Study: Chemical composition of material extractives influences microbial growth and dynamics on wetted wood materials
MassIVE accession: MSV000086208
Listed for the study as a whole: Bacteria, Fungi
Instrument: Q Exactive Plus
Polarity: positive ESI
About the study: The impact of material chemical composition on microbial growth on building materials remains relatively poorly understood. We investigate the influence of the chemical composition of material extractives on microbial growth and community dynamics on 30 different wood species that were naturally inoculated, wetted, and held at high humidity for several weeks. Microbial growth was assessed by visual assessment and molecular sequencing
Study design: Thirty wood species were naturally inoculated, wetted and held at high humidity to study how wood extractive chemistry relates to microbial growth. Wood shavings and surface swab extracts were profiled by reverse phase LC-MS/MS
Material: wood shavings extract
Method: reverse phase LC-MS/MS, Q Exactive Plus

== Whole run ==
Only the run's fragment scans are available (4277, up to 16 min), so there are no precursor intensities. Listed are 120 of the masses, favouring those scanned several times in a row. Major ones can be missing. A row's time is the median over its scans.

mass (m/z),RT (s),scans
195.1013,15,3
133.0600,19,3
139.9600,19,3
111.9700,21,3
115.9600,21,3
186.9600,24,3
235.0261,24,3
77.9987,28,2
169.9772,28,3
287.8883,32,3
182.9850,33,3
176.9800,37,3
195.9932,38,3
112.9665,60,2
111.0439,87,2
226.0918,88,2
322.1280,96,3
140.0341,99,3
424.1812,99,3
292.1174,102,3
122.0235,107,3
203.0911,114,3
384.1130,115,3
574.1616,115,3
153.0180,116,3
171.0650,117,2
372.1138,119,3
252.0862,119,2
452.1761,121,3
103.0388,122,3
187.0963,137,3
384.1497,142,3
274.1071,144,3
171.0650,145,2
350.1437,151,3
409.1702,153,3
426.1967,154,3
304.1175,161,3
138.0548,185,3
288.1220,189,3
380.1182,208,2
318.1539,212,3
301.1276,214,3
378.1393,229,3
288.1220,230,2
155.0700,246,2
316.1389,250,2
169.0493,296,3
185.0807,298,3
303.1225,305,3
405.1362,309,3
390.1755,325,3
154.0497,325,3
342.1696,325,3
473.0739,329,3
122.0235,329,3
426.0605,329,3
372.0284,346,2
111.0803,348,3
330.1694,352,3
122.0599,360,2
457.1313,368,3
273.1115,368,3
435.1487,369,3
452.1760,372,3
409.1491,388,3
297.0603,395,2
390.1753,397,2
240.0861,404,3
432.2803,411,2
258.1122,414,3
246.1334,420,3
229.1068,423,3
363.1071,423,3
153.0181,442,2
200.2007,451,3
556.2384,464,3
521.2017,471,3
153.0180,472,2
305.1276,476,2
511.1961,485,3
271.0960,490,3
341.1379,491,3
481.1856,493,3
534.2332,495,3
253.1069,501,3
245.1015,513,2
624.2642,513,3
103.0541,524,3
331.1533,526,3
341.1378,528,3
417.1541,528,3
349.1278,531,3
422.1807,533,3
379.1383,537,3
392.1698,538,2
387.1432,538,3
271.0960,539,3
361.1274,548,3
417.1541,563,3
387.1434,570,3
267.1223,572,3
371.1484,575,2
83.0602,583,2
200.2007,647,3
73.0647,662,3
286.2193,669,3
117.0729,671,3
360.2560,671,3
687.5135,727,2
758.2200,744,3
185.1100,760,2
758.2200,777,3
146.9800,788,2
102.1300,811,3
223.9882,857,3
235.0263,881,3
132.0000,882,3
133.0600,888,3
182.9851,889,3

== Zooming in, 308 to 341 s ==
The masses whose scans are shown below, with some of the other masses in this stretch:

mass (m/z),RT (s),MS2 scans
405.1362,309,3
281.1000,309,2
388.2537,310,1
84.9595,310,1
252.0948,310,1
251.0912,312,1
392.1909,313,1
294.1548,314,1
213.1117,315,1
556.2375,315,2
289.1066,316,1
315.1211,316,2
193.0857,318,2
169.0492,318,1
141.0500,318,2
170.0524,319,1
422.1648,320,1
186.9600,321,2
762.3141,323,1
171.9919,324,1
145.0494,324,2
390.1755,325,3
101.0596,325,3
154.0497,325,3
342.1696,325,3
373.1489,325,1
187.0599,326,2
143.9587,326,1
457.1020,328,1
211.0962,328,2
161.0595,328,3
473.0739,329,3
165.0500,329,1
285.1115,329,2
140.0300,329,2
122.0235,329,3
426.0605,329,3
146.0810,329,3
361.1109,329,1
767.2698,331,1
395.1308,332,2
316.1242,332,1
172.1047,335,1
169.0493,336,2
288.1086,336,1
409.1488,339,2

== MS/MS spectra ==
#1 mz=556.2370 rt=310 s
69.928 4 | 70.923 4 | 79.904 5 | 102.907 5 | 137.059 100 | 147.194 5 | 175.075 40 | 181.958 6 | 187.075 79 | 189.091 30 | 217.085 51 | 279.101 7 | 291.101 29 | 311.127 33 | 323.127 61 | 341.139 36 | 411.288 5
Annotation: [M+NH4]+ of C26H34O12: COc1cc(C(O)C2COC(c3ccc(OC4OC(CO)C(O)C(O)C4O)c(OC)c3)C2CO)ccc1O, or an isomer much like it. Likely class: Lignan glycosides.
Peak assignments:
  137.059 = C8H9O2+
  175.075 = C11H11O2+
  187.075 = C12H11O2+
  189.091 = C12H13O2+
  217.085 = C13H13O3+
  279.101 = C18H15O3+
  291.101 = C19H15O3+
Chance of each structure for C26H34O12 [M+NH4]+:
  olivil 4-O-glucopyranoside, COc1cc(CC2(O)COC(c3ccc(OC4OC(CO)C(O)C(O)C4O)c(OC)c3)C2CO)ccc1O 0.08
  COc1cc(C(O)C2COC(c3ccc(OC4OC(CO)C(O)C(O)C4O)c(OC)c3)C2CO)ccc1O 0.08
  Olivil 4'-O-glucoside, COc1cc(C2OCC(O)(Cc3ccc(OC4OC(CO)C(O)C(O)C4O)c(OC)c3)C2CO)ccc1O 0.06
  COc1cc2c(cc1O)CC(O)(CO)C(CO)C2c1ccc(OC2OC(CO)C(O)C(O)C2O)c(OC)c1 0.05
  Tanegoside (Not validated), COc1cc(C2OCC(C(OC3OC(CO)C(O)C(O)C3O)c3ccc(O)c(OC)c3)C2CO)ccc1O 0.04
  something else 0.69

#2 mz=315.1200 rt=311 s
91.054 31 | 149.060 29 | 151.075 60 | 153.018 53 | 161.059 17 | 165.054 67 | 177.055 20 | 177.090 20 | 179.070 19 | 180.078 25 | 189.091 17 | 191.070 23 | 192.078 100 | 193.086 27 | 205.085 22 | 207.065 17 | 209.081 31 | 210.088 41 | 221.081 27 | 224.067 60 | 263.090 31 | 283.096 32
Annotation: C18H19O5+; most likely C18H18O5 as [M+H]+. No structure assigned.
Peak assignments:
  91.054 = C7H7+
  149.060 = C9H9O2+
  151.075 = C9H11O2+
  153.018 = C7H5O4+
  161.059 = C10H9O2+
  165.054 = C9H9O3+
  177.055 = C10H9O3+
  177.090 = C11H13O2+
  179.070 = C10H11O3+
  180.078 = C10H12O3+•
  189.091 = C12H13O2+
  191.070 = C11H11O3+
  192.078 = C11H12O3+•
  193.086 = C11H13O3+
  205.085 = C12H13O3+
  207.065 = C11H11O4+
  209.081 = C11H13O4+
  210.088 = C11H14O4+•
  221.081 = C12H13O4+ (C6H6O lost)
  224.067 = C11H12O5+•
  263.090 = C14H15O5+ (C4H4 lost)
  283.096 = C17H15O4+ (CH4O lost)

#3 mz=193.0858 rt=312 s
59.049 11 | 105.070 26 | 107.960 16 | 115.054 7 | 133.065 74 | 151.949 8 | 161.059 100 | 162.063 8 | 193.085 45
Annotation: Composition C11H13O3+; not identified further. Likely class: Phenols.
Peak assignments:
  59.049 = C3H7O+
  105.070 = C8H9+ (C3H4O3 lost)
  115.054 = C9H7+ (C2H6O3 lost)
  133.065 = C9H9O+ (C2H4O2 lost)
  161.059 = C10H9O2+ (CH4O lost)
  193.085 = C11H13O3+ (precursor)

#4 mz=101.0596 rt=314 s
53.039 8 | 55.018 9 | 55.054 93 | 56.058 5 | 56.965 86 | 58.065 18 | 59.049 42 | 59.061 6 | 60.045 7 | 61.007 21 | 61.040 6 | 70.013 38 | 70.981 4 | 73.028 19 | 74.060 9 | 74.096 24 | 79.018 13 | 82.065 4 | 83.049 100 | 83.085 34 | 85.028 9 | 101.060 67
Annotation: C5H9O2+; most likely C5H8O2 as [M+H]+. No structure assigned.
Peak assignments:
  53.039 = C4H5+ (CH4O2 lost)
  55.018 = C3H3O+ (C2H6O lost)
  55.054 = C4H7+ (CH2O2 lost)
  59.049 = C3H7O+ (C2H2O lost)
  73.028 = C3H5O2+ (C2H4 lost)
  83.049 = C5H7O+ (H2O lost)
  85.028 = C4H5O2+ (CH4 lost)
  101.060 = C5H9O2+ (precursor)
Chance of each structure for C5H8O2 [M+H]+:
  Acetylacetone, CC(=O)CC(C)=O 0.25
  4-Oxopentanal, CC(=O)CCC=O 0.11
  Glutaraldehyde, O=CCCCC=O 0.07
  5-valerolactone, O=C1CCCCO1 0.06
  something else 0.51

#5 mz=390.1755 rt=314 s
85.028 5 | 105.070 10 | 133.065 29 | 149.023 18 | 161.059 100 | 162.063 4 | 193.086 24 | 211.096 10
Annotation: [M+NH4]+ of Syringin (C17H24O9); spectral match. COc1cc(C=CCO)cc(OC)c1OC1OC(CO)C(O)C(O)C1O No standard was run, so an isomer is possible. (Organooxygen compounds).
Peak assignments:
  85.028 = C4H5O2+
  105.070 = C8H9+
  133.065 = C9H9O+
  161.059 = C10H9O2+
  193.086 = C11H13O3+
  211.096 = C11H15O4+

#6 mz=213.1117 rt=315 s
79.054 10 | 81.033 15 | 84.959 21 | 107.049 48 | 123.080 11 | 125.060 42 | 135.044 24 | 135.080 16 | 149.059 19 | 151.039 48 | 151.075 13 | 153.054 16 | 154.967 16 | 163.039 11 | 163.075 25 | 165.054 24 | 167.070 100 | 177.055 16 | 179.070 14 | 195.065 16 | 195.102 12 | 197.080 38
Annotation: Composition C11H17O4+; not identified further.
Peak assignments:
  79.054 = C6H7+
  81.033 = C5H5O+
  107.049 = C7H7O+
  123.080 = C8H11O+ (C3H6O3 lost)
  125.060 = C7H9O2+ (C4H8O2 lost)
  135.044 = C8H7O2+
  135.080 = C9H11O+ (C2H6O3 lost)
  149.059 = C9H9O2+
  151.039 = C8H7O3+
  151.075 = C9H11O2+ (C2H6O2 lost)
  153.054 = C8H9O3+ (C3H8O lost)
  163.075 = C10H11O2+
  165.054 = C9H9O3+
  167.070 = C9H11O3+ (C2H6O lost)
  179.070 = C10H11O3+
  195.102 = C11H15O3+ (H2O lost)
  197.080 = C10H13O4+ (CH4 lost)

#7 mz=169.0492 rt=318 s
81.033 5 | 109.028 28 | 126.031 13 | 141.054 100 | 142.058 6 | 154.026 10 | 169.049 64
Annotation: Composition C8H9O4+; not identified further.
Peak assignments:
  81.033 = C5H5O+ (C3H4O3 lost)
  109.028 = C6H5O2+ (C2H4O2 lost)
  126.031 = C6H6O3+•
  141.054 = C7H9O3+ (CO lost)
  169.049 = C8H9O4+ (precursor)

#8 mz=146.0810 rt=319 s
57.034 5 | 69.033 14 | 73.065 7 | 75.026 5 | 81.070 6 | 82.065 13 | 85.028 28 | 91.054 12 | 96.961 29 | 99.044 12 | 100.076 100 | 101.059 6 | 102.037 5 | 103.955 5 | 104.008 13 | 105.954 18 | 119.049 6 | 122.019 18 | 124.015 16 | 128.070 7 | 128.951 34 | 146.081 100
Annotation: C6H12NO3+; most likely C6H11NO3 as [M+H]+. No structure assigned. Likely class: Carboxylic acids and derivatives.
Peak assignments:
  57.034 = C3H5O+ (C3H7NO2 lost)
  69.033 = C4H5O+ (C2H7NO2 lost)
  73.065 = C4H9O+ (C2H3NO2 lost)
  82.065 = C5H8N+ (CH2O2 + H2O lost)
  85.028 = C4H5O2+ (C2H7NO lost)
  99.044 = C5H7O2+ (CH5NO lost)
  100.076 = C5H10NO+ (CH2O2 lost)
  101.059 = C5H9O2+ (CH3NO lost)
  128.070 = C6H10NO2+ (H2O lost)
  146.081 = C6H12NO3+ (precursor)

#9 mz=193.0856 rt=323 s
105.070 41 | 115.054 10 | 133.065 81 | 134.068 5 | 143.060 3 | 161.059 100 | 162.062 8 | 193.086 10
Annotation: Composition C11H13O3+; not identified further. Likely class: Phenols.
Peak assignments:
  105.070 = C8H9+ (C3H4O3 lost)
  115.054 = C9H7+ (C2H6O3 lost)
  133.065 = C9H9O+ (C2H4O2 lost)
  161.059 = C10H9O2+ (CH4O lost)
  193.086 = C11H13O3+ (precursor)

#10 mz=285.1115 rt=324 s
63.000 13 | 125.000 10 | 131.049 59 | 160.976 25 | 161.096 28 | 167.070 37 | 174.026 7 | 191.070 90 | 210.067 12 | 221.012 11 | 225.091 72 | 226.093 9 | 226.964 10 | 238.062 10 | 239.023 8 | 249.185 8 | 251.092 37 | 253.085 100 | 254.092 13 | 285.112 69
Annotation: Composition C17H17O4+; not identified further.
Peak assignments:
  131.049 = C9H7O+
  161.096 = C11H13O+
  167.070 = C9H11O3+
  191.070 = C11H11O3+ (C6H6O lost)
  210.067 = C14H10O2+•
  225.091 = C15H13O2+ (C2H4O2 lost)
  253.085 = C16H13O3+ (CH4O lost)
  285.112 = C17H17O4+ (precursor)

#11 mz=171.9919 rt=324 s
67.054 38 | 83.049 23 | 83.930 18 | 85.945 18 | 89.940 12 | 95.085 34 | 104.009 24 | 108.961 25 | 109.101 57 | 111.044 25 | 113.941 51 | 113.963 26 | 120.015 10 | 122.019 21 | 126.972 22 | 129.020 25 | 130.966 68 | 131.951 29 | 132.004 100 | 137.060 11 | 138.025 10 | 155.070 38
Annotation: No formula scored well. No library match.

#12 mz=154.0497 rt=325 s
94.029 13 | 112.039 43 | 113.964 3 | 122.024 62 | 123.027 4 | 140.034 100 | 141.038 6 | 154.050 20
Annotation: C7H8NO3+; most likely C7H7NO3 as [M+H]+. No structure assigned. Likely class: Pyridines and derivatives.
Peak assignments:
  94.029 = C5H4NO+ (C2H4O2 lost)
  112.039 = C5H6NO2+ (C2H2O lost)
  122.024 = C6H4NO2+ (CH4O lost)
  140.034 = C6H6NO3+ (CH2 lost)
  154.050 = C7H8NO3+ (precursor)
Chance of each structure for C7H7NO3 [M+H]+:
  methyl 3-hydroxypyridine-2-carboxylate, COC(=O)c1ncccc1O 0.09
  methyl 5-hydroxypyridine-2-carboxylate, COC(=O)c1ccc(O)cn1 0.03
  something else 0.88

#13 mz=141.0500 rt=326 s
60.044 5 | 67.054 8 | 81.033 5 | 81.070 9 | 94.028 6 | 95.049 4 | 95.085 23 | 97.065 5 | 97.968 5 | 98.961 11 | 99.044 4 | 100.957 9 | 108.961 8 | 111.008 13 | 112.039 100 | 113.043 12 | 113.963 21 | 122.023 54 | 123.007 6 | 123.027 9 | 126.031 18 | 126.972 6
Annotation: Low-mass fragments fit 81.070 C6H9+. No formula scored well. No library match.

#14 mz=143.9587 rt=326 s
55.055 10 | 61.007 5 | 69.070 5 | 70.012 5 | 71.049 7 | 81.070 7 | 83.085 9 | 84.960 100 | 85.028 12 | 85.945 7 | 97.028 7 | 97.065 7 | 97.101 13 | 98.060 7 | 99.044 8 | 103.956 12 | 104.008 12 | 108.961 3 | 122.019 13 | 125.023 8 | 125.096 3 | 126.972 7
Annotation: No formula scored well. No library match.

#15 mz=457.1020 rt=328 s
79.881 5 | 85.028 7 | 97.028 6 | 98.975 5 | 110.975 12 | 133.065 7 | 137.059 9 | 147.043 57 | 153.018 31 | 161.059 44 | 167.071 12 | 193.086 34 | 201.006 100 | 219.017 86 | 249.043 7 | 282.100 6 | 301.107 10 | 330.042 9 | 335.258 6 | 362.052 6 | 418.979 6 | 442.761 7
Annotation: Low-mass fragments fit 167.071 C9H11O3+, 97.028 C5H5O2+, 85.028 C4H5O2+. No formula scored well. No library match.

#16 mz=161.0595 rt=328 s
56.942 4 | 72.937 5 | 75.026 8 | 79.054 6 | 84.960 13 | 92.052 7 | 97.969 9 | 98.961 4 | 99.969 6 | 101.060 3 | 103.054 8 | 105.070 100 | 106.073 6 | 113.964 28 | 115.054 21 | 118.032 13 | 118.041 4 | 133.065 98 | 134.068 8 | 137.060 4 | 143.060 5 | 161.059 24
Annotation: Composition C10H9O2+; not identified further.
Peak assignments:
  79.054 = C6H7+ (C4H2O2 lost)
  103.054 = C8H7+ (C2H2O2 lost)
  105.070 = C8H9+ (C2O2 lost)
  115.054 = C9H7+ (CH2O2 lost)
  133.065 = C9H9O+ (CO lost)
  161.059 = C10H9O2+ (precursor)

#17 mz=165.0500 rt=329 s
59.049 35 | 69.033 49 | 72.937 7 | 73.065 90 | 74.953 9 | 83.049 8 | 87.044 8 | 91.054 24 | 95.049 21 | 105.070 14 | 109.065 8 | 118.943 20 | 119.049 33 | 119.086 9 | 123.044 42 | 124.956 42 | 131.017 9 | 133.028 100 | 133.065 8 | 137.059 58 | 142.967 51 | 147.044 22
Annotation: Low-mass fragments fit 105.070 C8H9+, 87.044 C4H7O2+. No formula scored well. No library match.

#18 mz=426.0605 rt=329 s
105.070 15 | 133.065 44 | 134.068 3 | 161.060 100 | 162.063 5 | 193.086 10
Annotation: Low-mass fragments fit 105.070 C8H9+. Ranked ion formulas (unconfirmed): C16H16N3O9S+ 0.22. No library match.

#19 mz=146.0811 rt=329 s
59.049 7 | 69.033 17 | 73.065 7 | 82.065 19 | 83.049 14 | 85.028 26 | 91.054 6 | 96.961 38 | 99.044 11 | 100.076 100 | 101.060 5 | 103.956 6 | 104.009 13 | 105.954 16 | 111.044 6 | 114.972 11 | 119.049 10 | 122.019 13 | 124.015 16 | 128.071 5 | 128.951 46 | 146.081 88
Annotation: C6H12NO3+; most likely C6H11NO3 as [M+H]+. No structure assigned. Likely class: Carboxylic acids and derivatives.
Peak assignments:
  59.049 = C3H7O+ (C3H5NO2 lost)
  69.033 = C4H5O+ (C2H7NO2 lost)
  73.065 = C4H9O+ (C2H3NO2 lost)
  82.065 = C5H8N+ (CH2O2 + H2O lost)
  83.049 = C5H7O+ (CH5NO2 lost)
  85.028 = C4H5O2+ (C2H7NO lost)
  99.044 = C5H7O2+ (CH5NO lost)
  100.076 = C5H10NO+ (CH2O2 lost)
  101.060 = C5H9O2+ (CH3NO lost)
  111.044 = C6H7O2+ (H2O + NH3 lost)
  128.071 = C6H10NO2+ (H2O lost)
  146.081 = C6H12NO3+ (precursor)

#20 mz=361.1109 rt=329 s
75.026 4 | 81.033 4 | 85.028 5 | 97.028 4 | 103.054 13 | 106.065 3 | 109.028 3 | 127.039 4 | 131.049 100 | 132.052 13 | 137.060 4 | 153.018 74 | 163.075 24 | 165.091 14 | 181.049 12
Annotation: Tentative composition C13H22NaO10+. This spectrum alone may not be enough to confirm it.
Peak assignments:
  81.033 = C5H5O+
  85.028 = C4H5O2+
  97.028 = C5H5O2+
  103.054 = C8H7+
  131.049 = C9H7O+
  137.060 = C8H9O2+
  153.018 = C7H5O4+
  163.075 = C10H11O2+
  165.091 = C10H13O2+
  181.049 = C9H9O4+

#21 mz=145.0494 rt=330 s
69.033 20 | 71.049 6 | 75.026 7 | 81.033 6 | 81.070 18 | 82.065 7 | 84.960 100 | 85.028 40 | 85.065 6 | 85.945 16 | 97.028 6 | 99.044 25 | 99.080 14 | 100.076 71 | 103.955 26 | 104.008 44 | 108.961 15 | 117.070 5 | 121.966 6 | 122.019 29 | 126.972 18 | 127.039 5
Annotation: Tentative composition C6H9O4+. Much of the strong signal is not assigned to this ion.

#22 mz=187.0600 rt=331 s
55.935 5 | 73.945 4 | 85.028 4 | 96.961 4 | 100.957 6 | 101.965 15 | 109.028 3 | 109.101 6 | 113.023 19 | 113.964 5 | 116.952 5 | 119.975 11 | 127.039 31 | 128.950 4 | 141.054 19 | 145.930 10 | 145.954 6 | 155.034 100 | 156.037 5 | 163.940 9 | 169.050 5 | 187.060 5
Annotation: C8H11O5+; most likely C8H10O5 as [M+H]+. No structure assigned.
Peak assignments:
  113.023 = C5H5O3+ (C3H6O2 lost)
  127.039 = C6H7O3+ (C2H4O2 lost)
  141.054 = C7H9O3+ (CH2O2 lost)
  155.034 = C7H7O4+ (CH4O lost)
  169.050 = C8H9O4+ (H2O lost)
  187.060 = C8H11O5+ (precursor)
Chance of each structure for C8H10O5 [M+H]+:
  methyl 2-(3-methoxy-5-oxo-2H-furan-2-yl)acetate, COC(=O)CC1OC(=O)C=C1OC 0.32
  methyl 5-hydroxy-4,5-dimethyl-2-oxofuran-3-carboxylate, COC(=O)C1=C(C)C(C)(O)OC1=O 0.04
  something else 0.64

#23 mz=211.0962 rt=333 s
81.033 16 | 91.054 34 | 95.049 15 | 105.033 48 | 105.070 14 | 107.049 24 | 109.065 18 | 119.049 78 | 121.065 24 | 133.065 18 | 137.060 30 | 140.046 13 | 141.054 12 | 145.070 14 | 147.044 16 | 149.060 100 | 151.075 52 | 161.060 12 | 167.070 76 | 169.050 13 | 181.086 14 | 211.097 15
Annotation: Composition C11H15O4+; not identified further.
Peak assignments:
  81.033 = C5H5O+
  91.054 = C7H7+
  95.049 = C6H7O+
  105.033 = C7H5O+
  105.070 = C8H9+
  107.049 = C7H7O+
  109.065 = C7H9O+
  119.049 = C8H7O+ (C3H8O3 lost)
  121.065 = C8H9O+ (C3H6O3 lost)
  133.065 = C9H9O+ (C2H6O3 lost)
  137.060 = C8H9O2+ (C3H6O2 lost)
  140.046 = C7H8O3+•
  141.054 = C7H9O3+ (C4H6O lost)
  147.044 = C9H7O2+
  149.060 = C9H9O2+ (C2H6O2 lost)
  151.075 = C9H11O2+ (C2H4O2 lost)
  161.060 = C10H9O2+
  167.070 = C9H11O3+ (C2H4O lost)
  169.050 = C8H9O4+ (C3H6 lost)
  181.086 = C10H13O3+ (CH2O lost)
  211.097 = C11H15O4+ (precursor)

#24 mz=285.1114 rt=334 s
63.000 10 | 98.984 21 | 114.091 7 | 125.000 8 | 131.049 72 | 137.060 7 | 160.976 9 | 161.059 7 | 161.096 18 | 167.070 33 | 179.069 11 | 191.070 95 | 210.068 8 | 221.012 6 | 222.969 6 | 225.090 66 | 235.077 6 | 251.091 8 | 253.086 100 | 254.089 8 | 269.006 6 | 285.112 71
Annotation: Composition C17H17O4+; not identified further.
Peak assignments:
  131.049 = C9H7O+
  137.060 = C8H9O2+
  161.059 = C10H9O2+
  161.096 = C11H13O+
  167.070 = C9H11O3+
  179.069 = C10H11O3+
  191.070 = C11H11O3+ (C6H6O lost)
  225.090 = C15H13O2+ (C2H4O2 lost)
  253.086 = C16H13O3+ (CH4O lost)
  285.112 = C17H17O4+ (precursor)

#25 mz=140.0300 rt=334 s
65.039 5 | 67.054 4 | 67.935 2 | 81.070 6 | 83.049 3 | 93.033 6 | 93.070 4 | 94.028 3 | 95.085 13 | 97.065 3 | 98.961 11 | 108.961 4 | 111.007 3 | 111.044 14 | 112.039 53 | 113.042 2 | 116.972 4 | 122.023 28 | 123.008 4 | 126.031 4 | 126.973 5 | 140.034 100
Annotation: Low-mass fragments fit 93.033 C6H5O+, 67.054 C5H7+, 65.039 C5H5+. No formula scored well. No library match.

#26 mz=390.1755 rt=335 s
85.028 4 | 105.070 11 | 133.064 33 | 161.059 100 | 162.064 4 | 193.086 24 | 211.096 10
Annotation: Syringin, C17H24O9, [M+NH4]+, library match (level 2). SMILES OCC=Cc1cc(OC)c(OC2OC(CO)C(O)C(O)C2O)c(OC)c1 Isomers are not excluded. (Organic oxygen compounds > Organooxygen compounds).
Peak assignments:
  85.028 = C4H5O2+
  105.070 = C8H9+
  133.064 = C9H9O+
  161.059 = C10H9O2+
  193.086 = C11H13O3+
  211.096 = C11H15O4+

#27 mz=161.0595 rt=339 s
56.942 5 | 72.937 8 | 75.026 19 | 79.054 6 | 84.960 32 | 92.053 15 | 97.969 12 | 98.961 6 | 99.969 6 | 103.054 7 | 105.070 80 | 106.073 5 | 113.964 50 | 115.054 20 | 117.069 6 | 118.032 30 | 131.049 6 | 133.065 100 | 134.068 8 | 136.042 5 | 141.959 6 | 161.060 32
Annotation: Tentative composition C10H9O2+.
Peak assignments:
  79.054 = C6H7+ (C4H2O2 lost)
  103.054 = C8H7+ (C2H2O2 lost)
  105.070 = C8H9+ (C2O2 lost)
  115.054 = C9H7+ (CH2O2 lost)
  117.069 = C9H9+ (CO2 lost)
  131.049 = C9H7O+ (CH2O lost)
  133.065 = C9H9O+ (CO lost)
  161.060 = C10H9O2+ (precursor)

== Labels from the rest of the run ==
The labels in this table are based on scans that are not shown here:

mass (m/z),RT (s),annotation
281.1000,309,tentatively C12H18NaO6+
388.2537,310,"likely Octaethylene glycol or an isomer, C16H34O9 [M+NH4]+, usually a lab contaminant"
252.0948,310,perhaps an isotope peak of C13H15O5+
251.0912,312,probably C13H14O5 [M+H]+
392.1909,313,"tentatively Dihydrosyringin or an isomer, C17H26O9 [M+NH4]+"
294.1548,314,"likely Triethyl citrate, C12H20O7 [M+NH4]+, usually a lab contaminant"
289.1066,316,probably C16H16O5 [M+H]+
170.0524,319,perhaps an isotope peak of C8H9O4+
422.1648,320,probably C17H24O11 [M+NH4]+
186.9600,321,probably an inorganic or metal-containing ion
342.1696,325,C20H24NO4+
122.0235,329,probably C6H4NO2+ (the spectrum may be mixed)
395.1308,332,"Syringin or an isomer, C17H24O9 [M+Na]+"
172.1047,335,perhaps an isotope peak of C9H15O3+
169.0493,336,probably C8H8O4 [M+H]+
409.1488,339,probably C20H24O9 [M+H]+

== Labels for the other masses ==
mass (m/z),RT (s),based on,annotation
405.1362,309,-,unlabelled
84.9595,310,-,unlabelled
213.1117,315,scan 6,C11H17O4+
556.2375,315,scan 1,"COc1cc(C(O)C2COC(c3ccc(OC4OC(CO)C(O)C(O)C4O)c(OC)c3)C2CO)ccc1O or an isomer, C26H34O12 [M+NH4]+"
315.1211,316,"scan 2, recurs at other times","probably C18H18O5 [M+H]+ (perhaps background, or a peak's tail)"
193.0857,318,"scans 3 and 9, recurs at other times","C11H13O3+ (perhaps background, or a peak's tail)"
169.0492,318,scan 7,C8H9O4+
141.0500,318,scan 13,unlabelled
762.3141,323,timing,probably [2M+NH4]+ of the molecule that gives 390.1755 (putatively Syringin or an isomer)
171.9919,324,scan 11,unlabelled
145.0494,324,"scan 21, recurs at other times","tentatively C6H9O4+ (the spectrum may be mixed) (perhaps background, or a peak's tail)"
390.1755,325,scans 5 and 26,"putatively Syringin or an isomer, C17H24O9 [M+NH4]+"
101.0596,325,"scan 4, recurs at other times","probably C5H8O2 [M+H]+ (perhaps background, or a peak's tail)"
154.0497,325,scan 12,probably C7H7NO3 [M+H]+
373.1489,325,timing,probably [M+H]+ of the molecule that gives 390.1755 (putatively Syringin or an isomer)
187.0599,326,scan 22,probably C8H10O5 [M+H]+
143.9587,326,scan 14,unlabelled
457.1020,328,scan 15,unlabelled
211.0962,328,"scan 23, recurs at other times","C11H15O4+ (perhaps background, or a peak's tail)"
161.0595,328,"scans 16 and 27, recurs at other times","C10H9O2+ (perhaps background, or a peak's tail)"
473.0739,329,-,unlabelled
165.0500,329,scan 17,unlabelled
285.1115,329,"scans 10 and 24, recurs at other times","C17H17O4+ (perhaps background, or a peak's tail)"
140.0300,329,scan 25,unlabelled
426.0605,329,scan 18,unlabelled
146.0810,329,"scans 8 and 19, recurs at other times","probably C6H11NO3 [M+H]+ (perhaps background, or a peak's tail)"
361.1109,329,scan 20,tentatively C13H22NaO10+
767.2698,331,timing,probably [2M+Na]+ of the molecule that gives 395.1308 (Syringin or an isomer)
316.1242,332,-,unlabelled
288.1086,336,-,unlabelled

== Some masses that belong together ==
- At 325 s, 3 masses probably come from one molecule, putatively Syringin or an isomer (C17H24O9): 390.1755 [M+NH4]+, 373.1489 [M+H]+ and 762.3141 [2M+NH4]+.
- At 332 s, 2 masses probably come from one molecule, Syringin or an isomer (C17H24O9): 395.1308 [M+Na]+ and 767.2698 [2M+Na]+.